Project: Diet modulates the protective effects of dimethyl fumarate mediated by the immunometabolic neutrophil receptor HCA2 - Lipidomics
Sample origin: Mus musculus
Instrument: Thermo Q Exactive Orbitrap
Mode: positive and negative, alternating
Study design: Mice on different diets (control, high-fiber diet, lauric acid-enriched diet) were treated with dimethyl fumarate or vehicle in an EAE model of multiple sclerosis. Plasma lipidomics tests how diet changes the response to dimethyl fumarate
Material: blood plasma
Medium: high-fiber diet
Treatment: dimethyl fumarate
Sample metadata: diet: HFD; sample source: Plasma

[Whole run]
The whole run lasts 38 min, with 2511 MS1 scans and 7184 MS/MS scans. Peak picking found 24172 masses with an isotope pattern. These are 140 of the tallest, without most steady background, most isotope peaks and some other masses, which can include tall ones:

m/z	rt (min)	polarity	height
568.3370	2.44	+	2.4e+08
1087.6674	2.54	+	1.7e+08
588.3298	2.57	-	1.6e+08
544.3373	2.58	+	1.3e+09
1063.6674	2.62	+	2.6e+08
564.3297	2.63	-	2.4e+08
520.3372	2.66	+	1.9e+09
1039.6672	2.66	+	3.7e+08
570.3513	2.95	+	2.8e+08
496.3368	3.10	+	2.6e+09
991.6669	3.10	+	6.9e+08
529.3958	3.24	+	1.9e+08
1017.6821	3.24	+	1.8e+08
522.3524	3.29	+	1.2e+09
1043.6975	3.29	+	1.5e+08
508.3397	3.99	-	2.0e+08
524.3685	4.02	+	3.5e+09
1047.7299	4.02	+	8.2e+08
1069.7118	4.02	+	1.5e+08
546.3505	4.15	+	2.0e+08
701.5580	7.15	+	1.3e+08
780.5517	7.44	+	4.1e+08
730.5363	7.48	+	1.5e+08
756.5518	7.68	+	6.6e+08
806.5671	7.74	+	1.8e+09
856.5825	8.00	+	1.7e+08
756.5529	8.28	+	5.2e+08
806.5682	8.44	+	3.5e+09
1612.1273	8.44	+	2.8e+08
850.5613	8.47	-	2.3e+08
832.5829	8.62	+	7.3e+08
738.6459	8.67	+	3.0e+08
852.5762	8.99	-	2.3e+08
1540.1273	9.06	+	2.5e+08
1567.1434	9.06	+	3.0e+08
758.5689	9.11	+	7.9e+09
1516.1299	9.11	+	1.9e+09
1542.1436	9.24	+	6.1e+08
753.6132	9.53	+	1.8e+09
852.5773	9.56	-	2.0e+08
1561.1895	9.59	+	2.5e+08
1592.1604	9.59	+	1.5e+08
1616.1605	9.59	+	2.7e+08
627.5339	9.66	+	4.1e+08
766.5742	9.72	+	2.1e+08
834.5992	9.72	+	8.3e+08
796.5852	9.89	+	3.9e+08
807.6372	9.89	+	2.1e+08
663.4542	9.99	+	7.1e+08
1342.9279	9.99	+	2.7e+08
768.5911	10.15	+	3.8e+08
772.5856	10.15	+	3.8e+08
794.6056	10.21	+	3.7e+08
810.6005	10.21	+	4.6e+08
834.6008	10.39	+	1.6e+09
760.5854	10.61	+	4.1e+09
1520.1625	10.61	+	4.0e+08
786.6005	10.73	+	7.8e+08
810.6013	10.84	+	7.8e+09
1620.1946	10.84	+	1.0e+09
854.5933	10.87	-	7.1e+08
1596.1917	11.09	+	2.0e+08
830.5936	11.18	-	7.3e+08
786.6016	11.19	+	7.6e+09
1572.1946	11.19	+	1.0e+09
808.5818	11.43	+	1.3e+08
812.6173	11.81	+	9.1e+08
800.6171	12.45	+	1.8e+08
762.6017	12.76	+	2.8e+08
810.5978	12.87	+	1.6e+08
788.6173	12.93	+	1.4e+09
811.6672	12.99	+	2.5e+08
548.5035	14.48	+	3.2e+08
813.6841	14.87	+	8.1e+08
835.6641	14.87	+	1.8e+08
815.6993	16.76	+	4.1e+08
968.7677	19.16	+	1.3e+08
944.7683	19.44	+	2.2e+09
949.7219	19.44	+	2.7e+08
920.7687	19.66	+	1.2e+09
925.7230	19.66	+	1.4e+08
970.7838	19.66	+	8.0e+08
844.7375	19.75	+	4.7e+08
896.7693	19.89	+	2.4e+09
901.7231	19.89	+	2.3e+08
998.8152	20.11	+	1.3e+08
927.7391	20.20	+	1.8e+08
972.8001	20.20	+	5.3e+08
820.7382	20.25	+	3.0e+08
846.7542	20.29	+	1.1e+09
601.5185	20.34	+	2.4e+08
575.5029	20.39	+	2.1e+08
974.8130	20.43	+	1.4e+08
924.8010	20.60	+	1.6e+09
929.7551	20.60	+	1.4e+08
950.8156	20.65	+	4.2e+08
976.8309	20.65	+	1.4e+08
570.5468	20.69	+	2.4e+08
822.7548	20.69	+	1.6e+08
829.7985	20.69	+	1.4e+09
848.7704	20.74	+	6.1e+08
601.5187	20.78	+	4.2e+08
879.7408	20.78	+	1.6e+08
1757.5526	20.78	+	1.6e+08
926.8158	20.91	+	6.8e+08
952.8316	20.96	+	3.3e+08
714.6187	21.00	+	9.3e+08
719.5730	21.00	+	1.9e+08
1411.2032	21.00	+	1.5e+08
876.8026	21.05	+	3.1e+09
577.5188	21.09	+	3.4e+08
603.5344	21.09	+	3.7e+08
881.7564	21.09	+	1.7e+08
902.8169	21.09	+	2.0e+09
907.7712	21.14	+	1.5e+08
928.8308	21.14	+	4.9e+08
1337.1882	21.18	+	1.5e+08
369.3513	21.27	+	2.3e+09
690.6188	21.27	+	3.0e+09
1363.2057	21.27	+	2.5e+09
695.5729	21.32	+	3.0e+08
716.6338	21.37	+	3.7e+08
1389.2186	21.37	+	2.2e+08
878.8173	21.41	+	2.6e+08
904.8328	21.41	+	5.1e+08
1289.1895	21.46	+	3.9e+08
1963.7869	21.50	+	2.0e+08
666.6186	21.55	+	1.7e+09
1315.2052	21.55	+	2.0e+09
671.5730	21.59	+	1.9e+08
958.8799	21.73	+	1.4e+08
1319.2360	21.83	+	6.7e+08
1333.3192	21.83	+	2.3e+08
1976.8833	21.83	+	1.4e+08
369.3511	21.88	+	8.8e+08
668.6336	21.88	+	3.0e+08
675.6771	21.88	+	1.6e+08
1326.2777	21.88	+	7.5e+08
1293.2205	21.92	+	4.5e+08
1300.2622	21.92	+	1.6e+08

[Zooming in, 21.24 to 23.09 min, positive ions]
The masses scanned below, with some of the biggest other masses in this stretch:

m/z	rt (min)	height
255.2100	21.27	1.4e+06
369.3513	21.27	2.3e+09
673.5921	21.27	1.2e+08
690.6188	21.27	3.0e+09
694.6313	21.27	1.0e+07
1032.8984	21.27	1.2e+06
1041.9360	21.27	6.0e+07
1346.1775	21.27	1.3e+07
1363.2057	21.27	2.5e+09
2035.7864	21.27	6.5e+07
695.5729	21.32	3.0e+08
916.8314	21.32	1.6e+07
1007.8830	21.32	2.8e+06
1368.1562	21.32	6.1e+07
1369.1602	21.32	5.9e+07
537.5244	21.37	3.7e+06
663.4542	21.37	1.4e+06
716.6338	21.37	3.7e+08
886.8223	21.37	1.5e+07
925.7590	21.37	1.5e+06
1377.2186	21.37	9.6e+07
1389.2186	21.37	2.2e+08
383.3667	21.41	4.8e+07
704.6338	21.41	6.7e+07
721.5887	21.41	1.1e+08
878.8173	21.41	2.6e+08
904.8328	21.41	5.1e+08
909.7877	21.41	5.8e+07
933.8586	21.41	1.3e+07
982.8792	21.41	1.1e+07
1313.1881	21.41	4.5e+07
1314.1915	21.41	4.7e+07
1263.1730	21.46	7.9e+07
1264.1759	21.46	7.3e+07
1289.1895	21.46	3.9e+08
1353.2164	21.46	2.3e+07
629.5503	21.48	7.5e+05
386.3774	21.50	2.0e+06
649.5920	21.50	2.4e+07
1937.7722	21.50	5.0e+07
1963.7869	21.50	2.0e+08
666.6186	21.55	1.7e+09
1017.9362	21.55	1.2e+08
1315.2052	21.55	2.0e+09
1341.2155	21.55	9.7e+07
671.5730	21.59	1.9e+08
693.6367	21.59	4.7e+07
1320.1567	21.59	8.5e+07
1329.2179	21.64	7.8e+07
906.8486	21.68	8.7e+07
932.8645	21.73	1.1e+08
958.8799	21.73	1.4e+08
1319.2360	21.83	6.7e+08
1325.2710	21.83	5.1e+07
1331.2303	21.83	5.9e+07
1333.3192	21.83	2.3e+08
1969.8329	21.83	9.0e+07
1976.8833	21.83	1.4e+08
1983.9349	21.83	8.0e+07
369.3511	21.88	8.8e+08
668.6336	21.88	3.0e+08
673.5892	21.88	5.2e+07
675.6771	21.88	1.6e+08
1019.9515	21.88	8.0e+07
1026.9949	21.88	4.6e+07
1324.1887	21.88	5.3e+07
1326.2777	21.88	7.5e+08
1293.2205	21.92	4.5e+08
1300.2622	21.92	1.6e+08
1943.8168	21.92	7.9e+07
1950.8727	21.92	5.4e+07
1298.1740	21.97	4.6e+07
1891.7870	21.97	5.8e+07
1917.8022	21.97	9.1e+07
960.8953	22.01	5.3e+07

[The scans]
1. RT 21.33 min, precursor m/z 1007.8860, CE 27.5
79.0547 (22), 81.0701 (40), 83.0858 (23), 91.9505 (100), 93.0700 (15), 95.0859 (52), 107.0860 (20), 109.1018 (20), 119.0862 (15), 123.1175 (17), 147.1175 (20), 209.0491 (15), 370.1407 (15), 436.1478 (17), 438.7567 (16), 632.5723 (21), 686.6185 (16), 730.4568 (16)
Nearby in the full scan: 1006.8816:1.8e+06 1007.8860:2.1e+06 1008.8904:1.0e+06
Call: The ion is C65H116NO6+. Estimated probability 0.93. Class: Glycerolipids. The selected precursor is its M+1 isotope peak.

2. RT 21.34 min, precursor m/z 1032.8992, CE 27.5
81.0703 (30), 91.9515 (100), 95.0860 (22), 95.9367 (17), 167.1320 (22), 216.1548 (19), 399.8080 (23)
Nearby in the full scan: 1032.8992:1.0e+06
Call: Best ion formula, uncertain: C67H118NO6+. This scan alone may not settle the call. Some main peaks are unassigned, so the spectrum may be mixed.

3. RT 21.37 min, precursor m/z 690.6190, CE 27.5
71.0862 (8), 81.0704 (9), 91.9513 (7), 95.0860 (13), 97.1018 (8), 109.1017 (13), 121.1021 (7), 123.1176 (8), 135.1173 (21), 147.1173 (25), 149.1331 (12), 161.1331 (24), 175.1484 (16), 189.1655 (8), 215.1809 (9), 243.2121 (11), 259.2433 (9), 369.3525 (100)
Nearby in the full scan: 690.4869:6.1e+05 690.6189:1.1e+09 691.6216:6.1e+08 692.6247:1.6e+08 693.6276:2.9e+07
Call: CE 20:4, C47H76O2, [M+NH4]+; cholesteryl ester by its class-specific fragments. The chain is known only by its carbons and double bonds.
Assigned peaks:
  369.3525 = C27H45+
  259.2433 = C19H31+
  243.2121 = C18H27+
  215.1809 = C16H23+
  189.1655 = C14H21+
  175.1484 = C13H19+
  161.1331 = C12H17+
  149.1331 = C11H17+
  147.1173 = C11H15+
  135.1173 = C10H15+
  123.1176 = C9H15+
  121.1021 = C9H13+
  109.1017 = C8H13+
  97.1018 = C7H13+
  95.0860 = C7H11+
  81.0704 = C6H9+
  71.0862 = C5H11+

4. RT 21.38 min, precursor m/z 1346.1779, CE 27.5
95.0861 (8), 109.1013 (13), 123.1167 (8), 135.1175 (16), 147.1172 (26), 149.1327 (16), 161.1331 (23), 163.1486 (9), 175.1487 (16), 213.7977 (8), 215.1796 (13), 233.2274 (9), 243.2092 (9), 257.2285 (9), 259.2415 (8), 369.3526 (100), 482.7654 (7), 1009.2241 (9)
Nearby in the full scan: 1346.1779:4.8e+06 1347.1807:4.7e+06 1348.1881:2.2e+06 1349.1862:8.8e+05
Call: Appears at about the same time as scan 3, and the two masses fit one molecule, C47H76O2, as [M+NH4]+ there and [2M+H]+ here. Probably CE 20:4, C47H76O2, as [2M+H]+. This ion alone may not settle the call. Estimated probability 0.86.
Assigned peaks:
  369.3526 = C27H45+
  259.2415 = C19H31+
  257.2285 = C19H29+
  233.2274 = C17H29+
  215.1796 = C16H23+
  175.1487 = C13H19+
  163.1486 = C12H19+
  161.1331 = C12H17+
  149.1327 = C11H17+
  147.1172 = C11H15+
  135.1175 = C10H15+
  123.1167 = C9H15+
  109.1013 = C8H13+
  95.0861 = C7H11+

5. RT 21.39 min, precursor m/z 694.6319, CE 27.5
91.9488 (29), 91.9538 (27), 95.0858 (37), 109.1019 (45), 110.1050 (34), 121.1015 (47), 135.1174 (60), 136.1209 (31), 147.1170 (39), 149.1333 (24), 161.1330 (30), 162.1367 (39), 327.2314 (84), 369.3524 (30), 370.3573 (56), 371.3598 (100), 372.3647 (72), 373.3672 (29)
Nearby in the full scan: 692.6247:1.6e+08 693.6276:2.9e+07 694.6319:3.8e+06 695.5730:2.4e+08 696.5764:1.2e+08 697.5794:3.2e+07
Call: Small ions: 161.1330 C12H17+, 149.1333 C11H17+, 147.1170 C11H15+, 135.1174 C10H15+, 121.1015 C9H13+, 109.1019 C8H13+, 95.0858 C7H11+.

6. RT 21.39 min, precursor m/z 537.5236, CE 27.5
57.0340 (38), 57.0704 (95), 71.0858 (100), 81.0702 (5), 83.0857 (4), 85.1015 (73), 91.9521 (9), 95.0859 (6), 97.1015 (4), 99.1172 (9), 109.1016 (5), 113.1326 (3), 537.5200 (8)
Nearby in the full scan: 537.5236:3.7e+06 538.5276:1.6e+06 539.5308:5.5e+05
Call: Best ion formula, uncertain: C35H69O3+. Estimated probability 0.60.
Assigned peaks:
  537.5200 = C35H69O3+ precursor
  109.1016 = C8H13+
  99.1172 = C7H15+
  95.0859 = C7H11+
  85.1015 = C6H13+
  81.0702 = C6H9+
  71.0858 = C5H11+
  57.0704 = C4H9+
  57.0340 = C3H5O+

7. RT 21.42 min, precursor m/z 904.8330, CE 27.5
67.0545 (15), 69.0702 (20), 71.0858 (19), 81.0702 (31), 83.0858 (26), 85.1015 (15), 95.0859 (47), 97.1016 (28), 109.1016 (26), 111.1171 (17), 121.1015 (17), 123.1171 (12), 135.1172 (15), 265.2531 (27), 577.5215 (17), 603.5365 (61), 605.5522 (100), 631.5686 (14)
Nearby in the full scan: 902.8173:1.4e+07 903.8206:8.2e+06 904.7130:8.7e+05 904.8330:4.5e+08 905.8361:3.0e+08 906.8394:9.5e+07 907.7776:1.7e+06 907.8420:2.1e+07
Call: Lipid: TG 54:2 (C57H106O6, [M+NH4]+).
Assigned peaks:
  631.5686 = C41H75O4+
  605.5522 = C39H73O4+
  603.5365 = C39H71O4+
  577.5215 = C37H69O4+
  265.2531 = C18H33O+
  135.1172 = C10H15+
  123.1171 = C9H15+
  121.1015 = C9H13+
  111.1171 = C8H15+
  109.1016 = C8H13+
  97.1016 = C7H13+
  95.0859 = C7H11+
  85.1015 = C6H13+
  83.0858 = C6H11+
  81.0702 = C6H9+
  71.0858 = C5H11+
  69.0702 = C5H9+
  67.0545 = C5H7+

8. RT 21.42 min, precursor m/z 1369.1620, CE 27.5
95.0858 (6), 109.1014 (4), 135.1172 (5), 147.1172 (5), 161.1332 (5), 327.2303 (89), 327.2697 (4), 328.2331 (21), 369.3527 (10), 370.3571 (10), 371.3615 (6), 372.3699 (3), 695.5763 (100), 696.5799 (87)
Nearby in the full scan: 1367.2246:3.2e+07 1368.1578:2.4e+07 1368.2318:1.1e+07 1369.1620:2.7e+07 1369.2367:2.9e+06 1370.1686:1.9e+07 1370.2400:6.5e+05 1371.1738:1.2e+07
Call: Small ions: 147.1172 C11H15+, 95.0858 C7H11+.

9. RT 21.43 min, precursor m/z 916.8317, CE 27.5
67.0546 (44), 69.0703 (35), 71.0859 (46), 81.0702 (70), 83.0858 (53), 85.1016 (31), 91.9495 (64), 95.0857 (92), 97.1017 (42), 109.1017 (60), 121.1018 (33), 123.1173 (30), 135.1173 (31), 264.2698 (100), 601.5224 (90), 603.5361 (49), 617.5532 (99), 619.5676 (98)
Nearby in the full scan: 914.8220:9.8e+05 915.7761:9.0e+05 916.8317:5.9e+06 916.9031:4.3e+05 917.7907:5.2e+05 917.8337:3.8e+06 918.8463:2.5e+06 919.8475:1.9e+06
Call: The ion is C58H110NO6+. Estimated probability 1.00. Class: Glycerolipids.
Assigned peaks:
  619.5676 = C40H75O4+
  617.5532 = C40H73O4+
  603.5361 = C39H71O4+
  601.5224 = C39H69O4+
  264.2698 = C18H34N+
  135.1173 = C10H15+
  123.1173 = C9H15+
  121.1018 = C9H13+
  109.1017 = C8H13+
  97.1017 = C7H13+
  95.0857 = C7H11+
  85.1016 = C6H13+
  83.0858 = C6H11+
  81.0702 = C6H9+
  71.0859 = C5H11+
  69.0703 = C5H9+
  67.0546 = C5H7+

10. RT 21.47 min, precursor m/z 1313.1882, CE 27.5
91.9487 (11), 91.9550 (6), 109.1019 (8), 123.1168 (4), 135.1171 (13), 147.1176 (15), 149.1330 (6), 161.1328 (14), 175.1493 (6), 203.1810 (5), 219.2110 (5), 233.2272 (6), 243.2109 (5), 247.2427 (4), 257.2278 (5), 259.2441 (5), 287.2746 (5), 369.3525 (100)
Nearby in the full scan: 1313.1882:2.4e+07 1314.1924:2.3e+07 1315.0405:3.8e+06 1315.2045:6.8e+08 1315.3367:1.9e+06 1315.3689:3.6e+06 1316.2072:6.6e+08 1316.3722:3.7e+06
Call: Small ions: 161.1328 C12H17+, 149.1330 C11H17+, 147.1176 C11H15+, 135.1171 C10H15+, 109.1019 C8H13+.

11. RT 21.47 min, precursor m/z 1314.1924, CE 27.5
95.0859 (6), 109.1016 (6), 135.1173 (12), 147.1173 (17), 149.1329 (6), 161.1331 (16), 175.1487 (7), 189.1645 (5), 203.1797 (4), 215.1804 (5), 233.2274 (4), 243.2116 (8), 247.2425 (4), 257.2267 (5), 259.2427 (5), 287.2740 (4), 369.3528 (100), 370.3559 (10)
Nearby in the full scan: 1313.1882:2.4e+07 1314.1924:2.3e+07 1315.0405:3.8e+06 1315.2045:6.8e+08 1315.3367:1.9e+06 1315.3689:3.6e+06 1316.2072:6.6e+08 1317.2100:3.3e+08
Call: Small ions: 161.1331 C12H17+, 149.1329 C11H17+, 147.1173 C11H15+, 135.1173 C10H15+, 109.1016 C8H13+, 95.0859 C7H11+.

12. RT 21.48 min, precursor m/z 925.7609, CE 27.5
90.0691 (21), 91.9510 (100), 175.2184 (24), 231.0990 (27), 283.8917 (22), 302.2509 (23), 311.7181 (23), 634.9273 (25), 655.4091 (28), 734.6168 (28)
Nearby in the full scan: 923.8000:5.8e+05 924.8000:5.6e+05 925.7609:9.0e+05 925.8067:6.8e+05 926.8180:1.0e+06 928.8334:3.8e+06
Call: Elutes with scan 7, and together they fit one molecule, C57H106O6, as [M+NH4]+ there and [M+K]+ here. That would make the ion C57H106KO6+.

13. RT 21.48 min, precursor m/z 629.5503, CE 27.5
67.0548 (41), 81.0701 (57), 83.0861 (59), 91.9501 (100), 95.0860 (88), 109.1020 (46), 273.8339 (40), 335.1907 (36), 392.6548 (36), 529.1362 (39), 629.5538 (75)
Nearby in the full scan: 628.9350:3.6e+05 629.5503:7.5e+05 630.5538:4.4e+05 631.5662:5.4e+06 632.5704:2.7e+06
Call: Best ion formula, uncertain: C41H73O4+. Estimated probability 0.58.
Assigned peaks:
  629.5538 = C41H73O4+ precursor
  109.1020 = C8H13+
  95.0860 = C7H11+
  83.0861 = C6H11+
  81.0701 = C6H9+
  67.0548 = C5H7+

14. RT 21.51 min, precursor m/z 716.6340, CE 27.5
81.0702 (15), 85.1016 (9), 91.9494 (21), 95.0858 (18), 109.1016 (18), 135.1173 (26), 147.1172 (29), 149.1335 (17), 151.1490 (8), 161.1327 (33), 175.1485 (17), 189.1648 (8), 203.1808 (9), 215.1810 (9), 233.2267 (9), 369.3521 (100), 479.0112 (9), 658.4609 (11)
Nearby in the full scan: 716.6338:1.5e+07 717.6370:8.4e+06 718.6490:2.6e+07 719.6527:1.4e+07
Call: Fragments are those of a cholesteryl ester. Mass fits CE 22:5, C49H78O2, as [M+NH4]+. Double-bond position and branching are not determined.
Assigned peaks:
  369.3521 = C27H45+
  233.2267 = C17H29+
  215.1810 = C16H23+
  203.1808 = C15H23+
  189.1648 = C14H21+
  175.1485 = C13H19+
  161.1327 = C12H17+
  151.1490 = C11H19+
  149.1335 = C11H17+
  147.1172 = C11H15+
  135.1173 = C10H15+
  109.1016 = C8H13+
  95.0858 = C7H11+
  85.1016 = C6H13+
  81.0702 = C6H9+

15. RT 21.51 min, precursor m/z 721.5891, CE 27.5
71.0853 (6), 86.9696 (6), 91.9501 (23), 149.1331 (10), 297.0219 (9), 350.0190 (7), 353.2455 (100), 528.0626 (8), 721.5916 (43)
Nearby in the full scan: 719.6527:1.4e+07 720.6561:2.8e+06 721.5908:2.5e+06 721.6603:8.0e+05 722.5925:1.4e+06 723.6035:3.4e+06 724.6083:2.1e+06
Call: Elutes with scan 14, and the two masses fit one molecule, C49H78O2, as [M+NH4]+ there and [M+Na]+ here. Tentatively the lipid CE 22:5 (C49H78O2, [M+Na]+). This ion alone may not settle the call. Estimated probability 0.64.
Assigned peaks:
  721.5916 = C49H78NaO2+ precursor
  353.2455 = C22H34NaO2+
  149.1331 = C11H17+
  71.0853 = C5H11+

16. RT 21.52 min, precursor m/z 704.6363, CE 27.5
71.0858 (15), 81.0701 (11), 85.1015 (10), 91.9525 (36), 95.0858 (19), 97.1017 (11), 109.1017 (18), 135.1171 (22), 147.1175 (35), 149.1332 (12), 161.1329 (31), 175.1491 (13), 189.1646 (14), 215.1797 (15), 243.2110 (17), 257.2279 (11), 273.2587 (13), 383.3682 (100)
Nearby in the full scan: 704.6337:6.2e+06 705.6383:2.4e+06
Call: Ion C48H82NO2+, likely [M+NH4]+ of C48H78O2; structure open. Estimated probability 0.97. Class: Steroids and steroid derivatives.
Chance of each structure for C48H78O2 [M+NH4]+:
  CCCCCC=CCC=CCC=CCCCCCCC(=O)OC1CCC2(C)C(=CCC3C2CCC2(C)C(C(C)C=CC(C)C(C)C)CCC32)C1 (0.50)
  CCC=CCC=CCC=CCC=CCCCCCC(=O)OC1CCC2(C)C(=CCC3C2CCC2(C)C(C(C)CCC(CC)C(C)C)CCC32)C1 (0.06)
  other (0.44)
Assigned peaks:
  383.3682 = C28H47+
  273.2587 = C20H33+
  257.2279 = C19H29+
  243.2110 = C18H27+
  215.1797 = C16H23+
  189.1646 = C14H21+
  175.1491 = C13H19+
  161.1329 = C12H17+
  149.1332 = C11H17+
  147.1175 = C11H15+
  135.1171 = C10H15+
  109.1017 = C8H13+
  97.1017 = C7H13+
  95.0858 = C7H11+
  85.1015 = C6H13+
  81.0701 = C6H9+
  71.0858 = C5H11+

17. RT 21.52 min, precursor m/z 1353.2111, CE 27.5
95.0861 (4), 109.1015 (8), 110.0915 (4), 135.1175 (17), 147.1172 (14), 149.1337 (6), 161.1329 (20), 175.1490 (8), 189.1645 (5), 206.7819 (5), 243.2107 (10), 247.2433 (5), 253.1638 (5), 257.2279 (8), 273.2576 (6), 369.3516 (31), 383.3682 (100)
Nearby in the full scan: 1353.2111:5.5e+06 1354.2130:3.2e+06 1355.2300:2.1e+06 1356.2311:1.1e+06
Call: Small ions: 161.1329 C12H17+, 149.1337 C11H17+, 147.1172 C11H15+, 135.1175 C10H15+, 109.1015 C8H13+.

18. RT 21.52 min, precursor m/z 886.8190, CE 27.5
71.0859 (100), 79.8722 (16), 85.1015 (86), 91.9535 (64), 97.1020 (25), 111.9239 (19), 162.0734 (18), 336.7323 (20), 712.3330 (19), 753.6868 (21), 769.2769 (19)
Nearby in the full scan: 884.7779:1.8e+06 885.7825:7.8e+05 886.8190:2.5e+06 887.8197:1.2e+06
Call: Best ion formula, uncertain: C57H108NO5+.
Assigned peaks:
  97.1020 = C7H13+
  85.1015 = C6H13+
  71.0859 = C5H11+

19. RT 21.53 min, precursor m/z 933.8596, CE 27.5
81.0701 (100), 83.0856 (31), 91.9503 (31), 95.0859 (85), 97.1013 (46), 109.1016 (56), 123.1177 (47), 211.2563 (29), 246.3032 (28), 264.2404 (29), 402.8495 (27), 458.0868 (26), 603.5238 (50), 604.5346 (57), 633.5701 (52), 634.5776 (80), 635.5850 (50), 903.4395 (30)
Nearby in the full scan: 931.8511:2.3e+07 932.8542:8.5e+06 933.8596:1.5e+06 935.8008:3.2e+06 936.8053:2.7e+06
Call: The ion is C58H113N2O6+. This ion alone may not settle the call. Estimated probability 0.91.
Assigned peaks:
  634.5776 = C40H76NO4+
  633.5701 = C40H75NO4+•
  604.5346 = C38H70NO4+
  603.5238 = C38H69NO4+•
  123.1177 = C9H15+
  109.1016 = C8H13+
  97.1013 = C7H13+
  95.0859 = C7H11+
  83.0856 = C6H11+
  81.0701 = C6H9+

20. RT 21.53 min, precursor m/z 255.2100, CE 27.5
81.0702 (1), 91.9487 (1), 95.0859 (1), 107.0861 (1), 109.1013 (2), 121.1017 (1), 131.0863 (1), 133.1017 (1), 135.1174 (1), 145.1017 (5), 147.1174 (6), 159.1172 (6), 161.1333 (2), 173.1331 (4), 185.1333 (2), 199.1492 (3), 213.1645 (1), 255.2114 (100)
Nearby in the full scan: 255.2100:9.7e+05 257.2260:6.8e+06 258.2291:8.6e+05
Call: The ion is C19H27+. Estimated probability 1.00.
Chance of each structure for C19H30O2 [M+H-2H2O]+:
  CC12C=CCC1C1C(O)CC3CC(O)CCC3(C)C1CC2 (0.10)
  other (0.90)
Assigned peaks:
  255.2114 = C19H27+ precursor
  213.1645 = C16H21+
  199.1492 = C15H19+
  185.1333 = C14H17+
  173.1331 = C13H17+
  161.1333 = C12H17+
  159.1172 = C12H15+
  147.1174 = C11H15+
  145.1017 = C11H13+
  135.1174 = C10H15+
  133.1017 = C10H13+
  131.0863 = C10H11+
  121.1017 = C9H13+
  109.1013 = C8H13+
  107.0861 = C8H11+
  95.0859 = C7H11+
  81.0702 = C6H9+

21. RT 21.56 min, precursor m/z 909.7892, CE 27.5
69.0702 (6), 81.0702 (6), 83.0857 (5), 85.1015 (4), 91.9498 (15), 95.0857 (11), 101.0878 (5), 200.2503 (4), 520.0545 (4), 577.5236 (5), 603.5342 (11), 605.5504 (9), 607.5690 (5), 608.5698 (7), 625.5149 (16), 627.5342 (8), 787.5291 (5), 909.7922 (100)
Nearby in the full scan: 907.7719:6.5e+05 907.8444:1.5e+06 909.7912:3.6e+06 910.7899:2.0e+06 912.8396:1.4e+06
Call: Comes out with scan 7, and together they fit one molecule, C57H106O6, as [M+NH4]+ there and [M+Na]+ here. So this ion is probably C57H106NaO6+.
Assigned peaks:
  909.7922 = C57H106NaO6+ precursor
  625.5149 = C39H70NaO4+
  577.5236 = C37H69O4+
  95.0857 = C7H11+
  85.1015 = C6H13+
  83.0857 = C6H11+
  81.0702 = C6H9+
  69.0702 = C5H9+

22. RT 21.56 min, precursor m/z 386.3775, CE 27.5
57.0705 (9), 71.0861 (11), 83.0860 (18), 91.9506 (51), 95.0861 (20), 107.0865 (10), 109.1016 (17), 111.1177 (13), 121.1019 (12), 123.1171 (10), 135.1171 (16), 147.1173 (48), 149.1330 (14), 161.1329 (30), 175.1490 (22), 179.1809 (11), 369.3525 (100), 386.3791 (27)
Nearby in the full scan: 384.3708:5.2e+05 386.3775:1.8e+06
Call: The ion is C27H48N+. Estimated probability 1.00.
Assigned peaks:
  386.3791 = C27H48N+ precursor
  369.3525 = C27H45+
  179.1809 = C13H23+
  175.1490 = C13H19+
  161.1329 = C12H17+
  149.1330 = C11H17+
  147.1173 = C11H15+
  135.1171 = C10H15+
  123.1171 = C9H15+
  121.1019 = C9H13+
  111.1177 = C8H15+
  109.1016 = C8H13+
  107.0865 = C8H11+
  95.0861 = C7H11+
  83.0860 = C6H11+
  71.0861 = C5H11+
  57.0705 = C4H9+

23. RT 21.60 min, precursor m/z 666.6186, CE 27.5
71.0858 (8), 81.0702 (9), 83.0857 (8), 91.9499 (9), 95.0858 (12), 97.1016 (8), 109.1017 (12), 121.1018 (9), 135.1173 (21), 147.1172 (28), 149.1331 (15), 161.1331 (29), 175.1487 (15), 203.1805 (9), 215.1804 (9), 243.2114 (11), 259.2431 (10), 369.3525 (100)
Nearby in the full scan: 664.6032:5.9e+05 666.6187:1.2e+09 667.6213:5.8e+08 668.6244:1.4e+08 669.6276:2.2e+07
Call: [M+NH4]+ of CE 18:2, C45H76O2 (rule-based lipid annotation). The chain is known only by its carbons and double bonds.
Assigned peaks:
  369.3525 = C27H45+
  259.2431 = C19H31+
  243.2114 = C18H27+
  215.1804 = C16H23+
  203.1805 = C15H23+
  175.1487 = C13H19+
  161.1331 = C12H17+
  149.1331 = C11H17+
  147.1172 = C11H15+
  135.1173 = C10H15+
  121.1018 = C9H13+
  109.1017 = C8H13+
  97.1016 = C7H13+
  95.0858 = C7H11+
  83.0857 = C6H11+
  81.0702 = C6H9+
  71.0858 = C5H11+

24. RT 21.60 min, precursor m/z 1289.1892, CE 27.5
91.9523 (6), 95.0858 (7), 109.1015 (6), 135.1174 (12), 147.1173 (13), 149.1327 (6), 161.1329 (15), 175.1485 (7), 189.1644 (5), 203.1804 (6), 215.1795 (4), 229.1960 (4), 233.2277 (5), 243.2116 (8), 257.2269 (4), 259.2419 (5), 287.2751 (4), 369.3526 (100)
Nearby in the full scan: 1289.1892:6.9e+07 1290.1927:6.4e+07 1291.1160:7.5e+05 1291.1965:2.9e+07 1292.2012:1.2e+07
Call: Small ions: 161.1329 C12H17+, 149.1327 C11H17+, 147.1173 C11H15+, 135.1174 C10H15+, 109.1015 C8H13+, 95.0858 C7H11+.

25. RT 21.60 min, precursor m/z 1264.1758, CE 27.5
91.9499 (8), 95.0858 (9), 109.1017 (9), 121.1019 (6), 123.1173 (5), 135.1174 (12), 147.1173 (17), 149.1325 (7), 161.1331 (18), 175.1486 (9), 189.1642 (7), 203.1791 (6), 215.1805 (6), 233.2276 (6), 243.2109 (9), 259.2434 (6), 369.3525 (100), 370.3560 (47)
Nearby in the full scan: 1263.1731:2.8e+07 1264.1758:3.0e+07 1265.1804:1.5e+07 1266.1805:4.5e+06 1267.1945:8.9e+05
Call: Small ions: 161.1331 C12H17+, 149.1325 C11H17+, 147.1173 C11H15+, 135.1174 C10H15+, 123.1173 C9H15+, 121.1019 C9H13+, 109.1017 C8H13+, 95.0858 C7H11+.

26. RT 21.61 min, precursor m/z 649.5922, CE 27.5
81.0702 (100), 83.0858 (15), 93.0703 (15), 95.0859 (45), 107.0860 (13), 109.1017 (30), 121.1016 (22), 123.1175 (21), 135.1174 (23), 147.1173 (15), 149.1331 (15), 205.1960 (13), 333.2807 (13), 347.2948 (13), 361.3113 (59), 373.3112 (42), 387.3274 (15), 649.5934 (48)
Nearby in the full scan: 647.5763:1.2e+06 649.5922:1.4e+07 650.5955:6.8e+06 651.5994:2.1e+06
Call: Appears at about the same time as scan 23, and the two masses fit one molecule, C45H76O2, as [M+NH4]+ there and [M+H]+ here. Tentatively the lipid CE 18:2 (C45H76O2, [M+H]+). Estimated probability 0.53.
Assigned peaks:
  649.5934 = C45H77O2+ precursor
  387.3274 = C26H43O2+
  373.3112 = C25H41O2+
  361.3113 = C24H41O2+
  347.2948 = C23H39O2+
  333.2807 = C22H37O2+
  205.1960 = C15H25+
  149.1331 = C11H17+
  147.1173 = C11H15+
  135.1174 = C10H15+
  123.1175 = C9H15+
  121.1016 = C9H13+
  109.1017 = C8H13+
  107.0860 = C8H11+
  95.0859 = C7H11+
  93.0703 = C7H9+
  83.0858 = C6H11+
  81.0702 = C6H9+

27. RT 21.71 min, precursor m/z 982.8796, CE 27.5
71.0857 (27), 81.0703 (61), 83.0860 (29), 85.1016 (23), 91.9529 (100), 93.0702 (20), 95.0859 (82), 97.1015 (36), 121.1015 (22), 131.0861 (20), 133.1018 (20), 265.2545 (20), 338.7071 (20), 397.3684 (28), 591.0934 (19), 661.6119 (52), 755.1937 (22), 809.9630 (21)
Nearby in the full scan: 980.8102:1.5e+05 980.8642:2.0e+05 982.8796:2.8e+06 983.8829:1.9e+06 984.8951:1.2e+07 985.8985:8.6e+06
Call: The ion is C63H116NO6+. Estimated probability 0.95.
Assigned peaks:
  661.6119 = C43H81O4+
  397.3684 = C25H49O3+
  265.2545 = C18H33O+
  133.1018 = C10H13+
  131.0861 = C10H11+
  121.1015 = C9H13+
  97.1015 = C7H13+
  95.0859 = C7H11+
  93.0702 = C7H9+
  85.1016 = C6H13+
  83.0860 = C6H11+
  81.0703 = C6H9+
  71.0857 = C5H11+

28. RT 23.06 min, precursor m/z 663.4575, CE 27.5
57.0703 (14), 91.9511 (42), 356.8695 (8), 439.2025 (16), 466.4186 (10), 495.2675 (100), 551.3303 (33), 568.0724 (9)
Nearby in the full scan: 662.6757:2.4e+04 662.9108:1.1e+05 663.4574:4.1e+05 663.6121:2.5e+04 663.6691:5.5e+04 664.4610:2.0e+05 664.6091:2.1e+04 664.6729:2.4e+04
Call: [M+H]+ of C42H63O4P, probably Tris(2,4-di-tert-butylphenyl)phosphate, CC(C)(C)c1ccc(OP(=O)(Oc2ccc(C(C)(C)C)cc2C(C)(C)C)Oc2ccc(C(C)(C)C)cc2C(C)(C)C)c(C(C)(C)C)c1. Estimated probability 0.75.
Chance of each structure for C42H63O4P [M+H]+:
  Tris(2,4-di-tert-butylphenyl)phosphate, CC(C)(C)c1ccc(OP(=O)(Oc2ccc(C(C)(C)C)cc2C(C)(C)C)Oc2ccc(C(C)(C)C)cc2C(C)(C)C)c(C(C)(C)C)c1 (0.75)
  tris(3,5-ditert-butylphenyl) phosphate, CC(C)(C)c1cc(OP(=O)(Oc2cc(C(C)(C)C)cc(C(C)(C)C)c2)Oc2cc(C(C)(C)C)cc(C(C)(C)C)c2)cc(C(C)(C)C)c1 (0.04)
  other (0.21)
Assigned peaks:
  551.3303 = C34H48O4P+
  495.2675 = C30H40O4P+
  439.2025 = C26H32O4P+
  57.0703 = C4H9+ from *C(C)(C)C

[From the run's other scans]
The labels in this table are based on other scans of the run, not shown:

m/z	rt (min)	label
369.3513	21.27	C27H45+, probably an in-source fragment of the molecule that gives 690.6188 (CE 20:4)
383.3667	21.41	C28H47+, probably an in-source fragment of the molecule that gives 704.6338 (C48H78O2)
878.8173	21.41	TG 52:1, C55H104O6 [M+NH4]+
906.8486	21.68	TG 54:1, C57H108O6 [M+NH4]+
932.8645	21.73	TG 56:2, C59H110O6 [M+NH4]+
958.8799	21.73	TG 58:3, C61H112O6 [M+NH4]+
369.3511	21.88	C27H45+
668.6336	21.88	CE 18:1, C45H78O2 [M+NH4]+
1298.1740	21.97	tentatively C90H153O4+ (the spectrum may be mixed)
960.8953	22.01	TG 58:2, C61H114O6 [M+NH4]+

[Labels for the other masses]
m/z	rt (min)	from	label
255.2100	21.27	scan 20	C19H27+
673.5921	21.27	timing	probably [M+H]+ of the molecule that gives 690.6188 (CE 20:4)
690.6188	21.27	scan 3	CE 20:4, C47H76O2 [M+NH4]+
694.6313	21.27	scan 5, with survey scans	probably an isotope peak of 690.6188
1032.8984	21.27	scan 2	tentatively C67H118NO6+ (the spectrum may be mixed)
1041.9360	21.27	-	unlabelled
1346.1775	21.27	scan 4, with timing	probably [2M+H]+ of the molecule that gives 690.6188 (CE 20:4)
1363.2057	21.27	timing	probably [2M+NH4]+ of the molecule that gives 690.6188 (CE 20:4)
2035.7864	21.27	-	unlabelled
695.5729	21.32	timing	probably [M+Na]+ of the molecule that gives 690.6188 (CE 20:4)
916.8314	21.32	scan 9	C58H110NO6+
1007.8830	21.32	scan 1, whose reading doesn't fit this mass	unlabelled
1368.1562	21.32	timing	probably [2M+Na]+ of the molecule that gives 690.6188 (CE 20:4)
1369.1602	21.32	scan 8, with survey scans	probably an isotope peak of 1368.1562
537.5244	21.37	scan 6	tentatively C35H69O3+
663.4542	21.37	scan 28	likely Tris(2,4-di-tert-butylphenyl)phosphate, C42H63O4P [M+H]+, usually a lab contaminant
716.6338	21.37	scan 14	CE 22:5, C49H78O2 [M+NH4]+
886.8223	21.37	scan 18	tentatively C57H108NO5+
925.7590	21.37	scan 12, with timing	probably [M+K]+ of the molecule that gives 904.8328 (TG 54:2)
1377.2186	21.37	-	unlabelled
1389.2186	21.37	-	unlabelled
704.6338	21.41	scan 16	probably C48H78O2 [M+NH4]+
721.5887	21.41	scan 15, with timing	probably [M+Na]+ of the molecule that gives 716.6338 (CE 22:5)
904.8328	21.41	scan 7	TG 54:2, C57H106O6 [M+NH4]+
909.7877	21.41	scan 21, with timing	probably [M+Na]+ of the molecule that gives 904.8328 (TG 54:2)
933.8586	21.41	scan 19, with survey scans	probably an isotope peak of 930.8483, and not the ion that its scan alone suggests
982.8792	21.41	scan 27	C63H116NO6+
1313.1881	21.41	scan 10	unlabelled
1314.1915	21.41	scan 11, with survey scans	probably an isotope peak of 1313.1881
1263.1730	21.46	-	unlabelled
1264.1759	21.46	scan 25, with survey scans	probably an isotope peak of 1263.1730
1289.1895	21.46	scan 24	unlabelled
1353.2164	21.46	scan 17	unlabelled
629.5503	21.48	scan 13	tentatively C41H73O4+
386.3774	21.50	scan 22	C27H48N+
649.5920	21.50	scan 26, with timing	probably [M+H]+ of the molecule that gives 666.6186 (CE 18:2)
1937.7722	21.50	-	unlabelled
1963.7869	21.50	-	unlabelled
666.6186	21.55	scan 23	CE 18:2, C45H76O2 [M+NH4]+
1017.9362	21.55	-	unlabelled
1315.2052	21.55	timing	probably [2M+NH4]+ of the molecule that gives 666.6186 (CE 18:2)
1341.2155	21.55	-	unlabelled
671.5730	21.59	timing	probably [M+Na]+ of the molecule that gives 666.6186 (CE 18:2)
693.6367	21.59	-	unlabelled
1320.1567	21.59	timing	probably [2M+Na]+ of the molecule that gives 666.6186 (CE 18:2)
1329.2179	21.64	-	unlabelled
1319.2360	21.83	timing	probably [2M+NH4]+ of the molecule that gives 668.6336 (CE 18:1)
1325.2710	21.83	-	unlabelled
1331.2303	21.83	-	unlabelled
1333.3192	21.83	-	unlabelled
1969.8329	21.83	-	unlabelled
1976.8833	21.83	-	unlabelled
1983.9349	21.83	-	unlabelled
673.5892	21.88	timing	probably [M+Na]+ of the molecule that gives 668.6336 (CE 18:1)
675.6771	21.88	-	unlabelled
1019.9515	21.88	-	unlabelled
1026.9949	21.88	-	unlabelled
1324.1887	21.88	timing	probably [2M+Na]+ of the molecule that gives 668.6336 (CE 18:1)
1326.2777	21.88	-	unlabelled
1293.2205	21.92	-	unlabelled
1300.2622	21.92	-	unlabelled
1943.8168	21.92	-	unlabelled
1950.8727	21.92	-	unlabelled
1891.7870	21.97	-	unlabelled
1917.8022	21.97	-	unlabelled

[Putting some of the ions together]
- At 21.27 min, 7 masses probably come from one molecule, CE 20:4 (C47H76O2): 690.6188 [M+NH4]+, 673.5921 [M+H]+, 695.5729 [M+Na]+, 1346.1775 [2M+H]+, 1368.1562 [2M+Na]+, 1363.2057 [2M+NH4]+ and 369.3513 fragment.
- At 21.37 min, 2 masses probably come from one molecule, CE 22:5 (C49H78O2): 716.6338 [M+NH4]+ and 721.5887 [M+Na]+.
- At 21.41 min, 3 masses probably come from one molecule, TG 54:2 (C57H106O6): 904.8328 [M+NH4]+, 909.7877 [M+Na]+ and 925.7590 [M+K]+.
- At 21.41 min, 2 masses probably come from one molecule, C48H78O2: 704.6338 [M+NH4]+ and 383.3667 fragment.
- At 21.55 min, 5 masses probably come from one molecule, CE 18:2 (C45H76O2): 666.6186 [M+NH4]+, 649.5920 [M+H]+, 671.5730 [M+Na]+, 1320.1567 [2M+Na]+ and 1315.2052 [2M+NH4]+.
- At 21.88 min, 4 masses probably come from one molecule, CE 18:1 (C45H78O2): 668.6336 [M+NH4]+, 673.5892 [M+Na]+, 1324.1887 [2M+Na]+ and 1319.2360 [2M+NH4]+.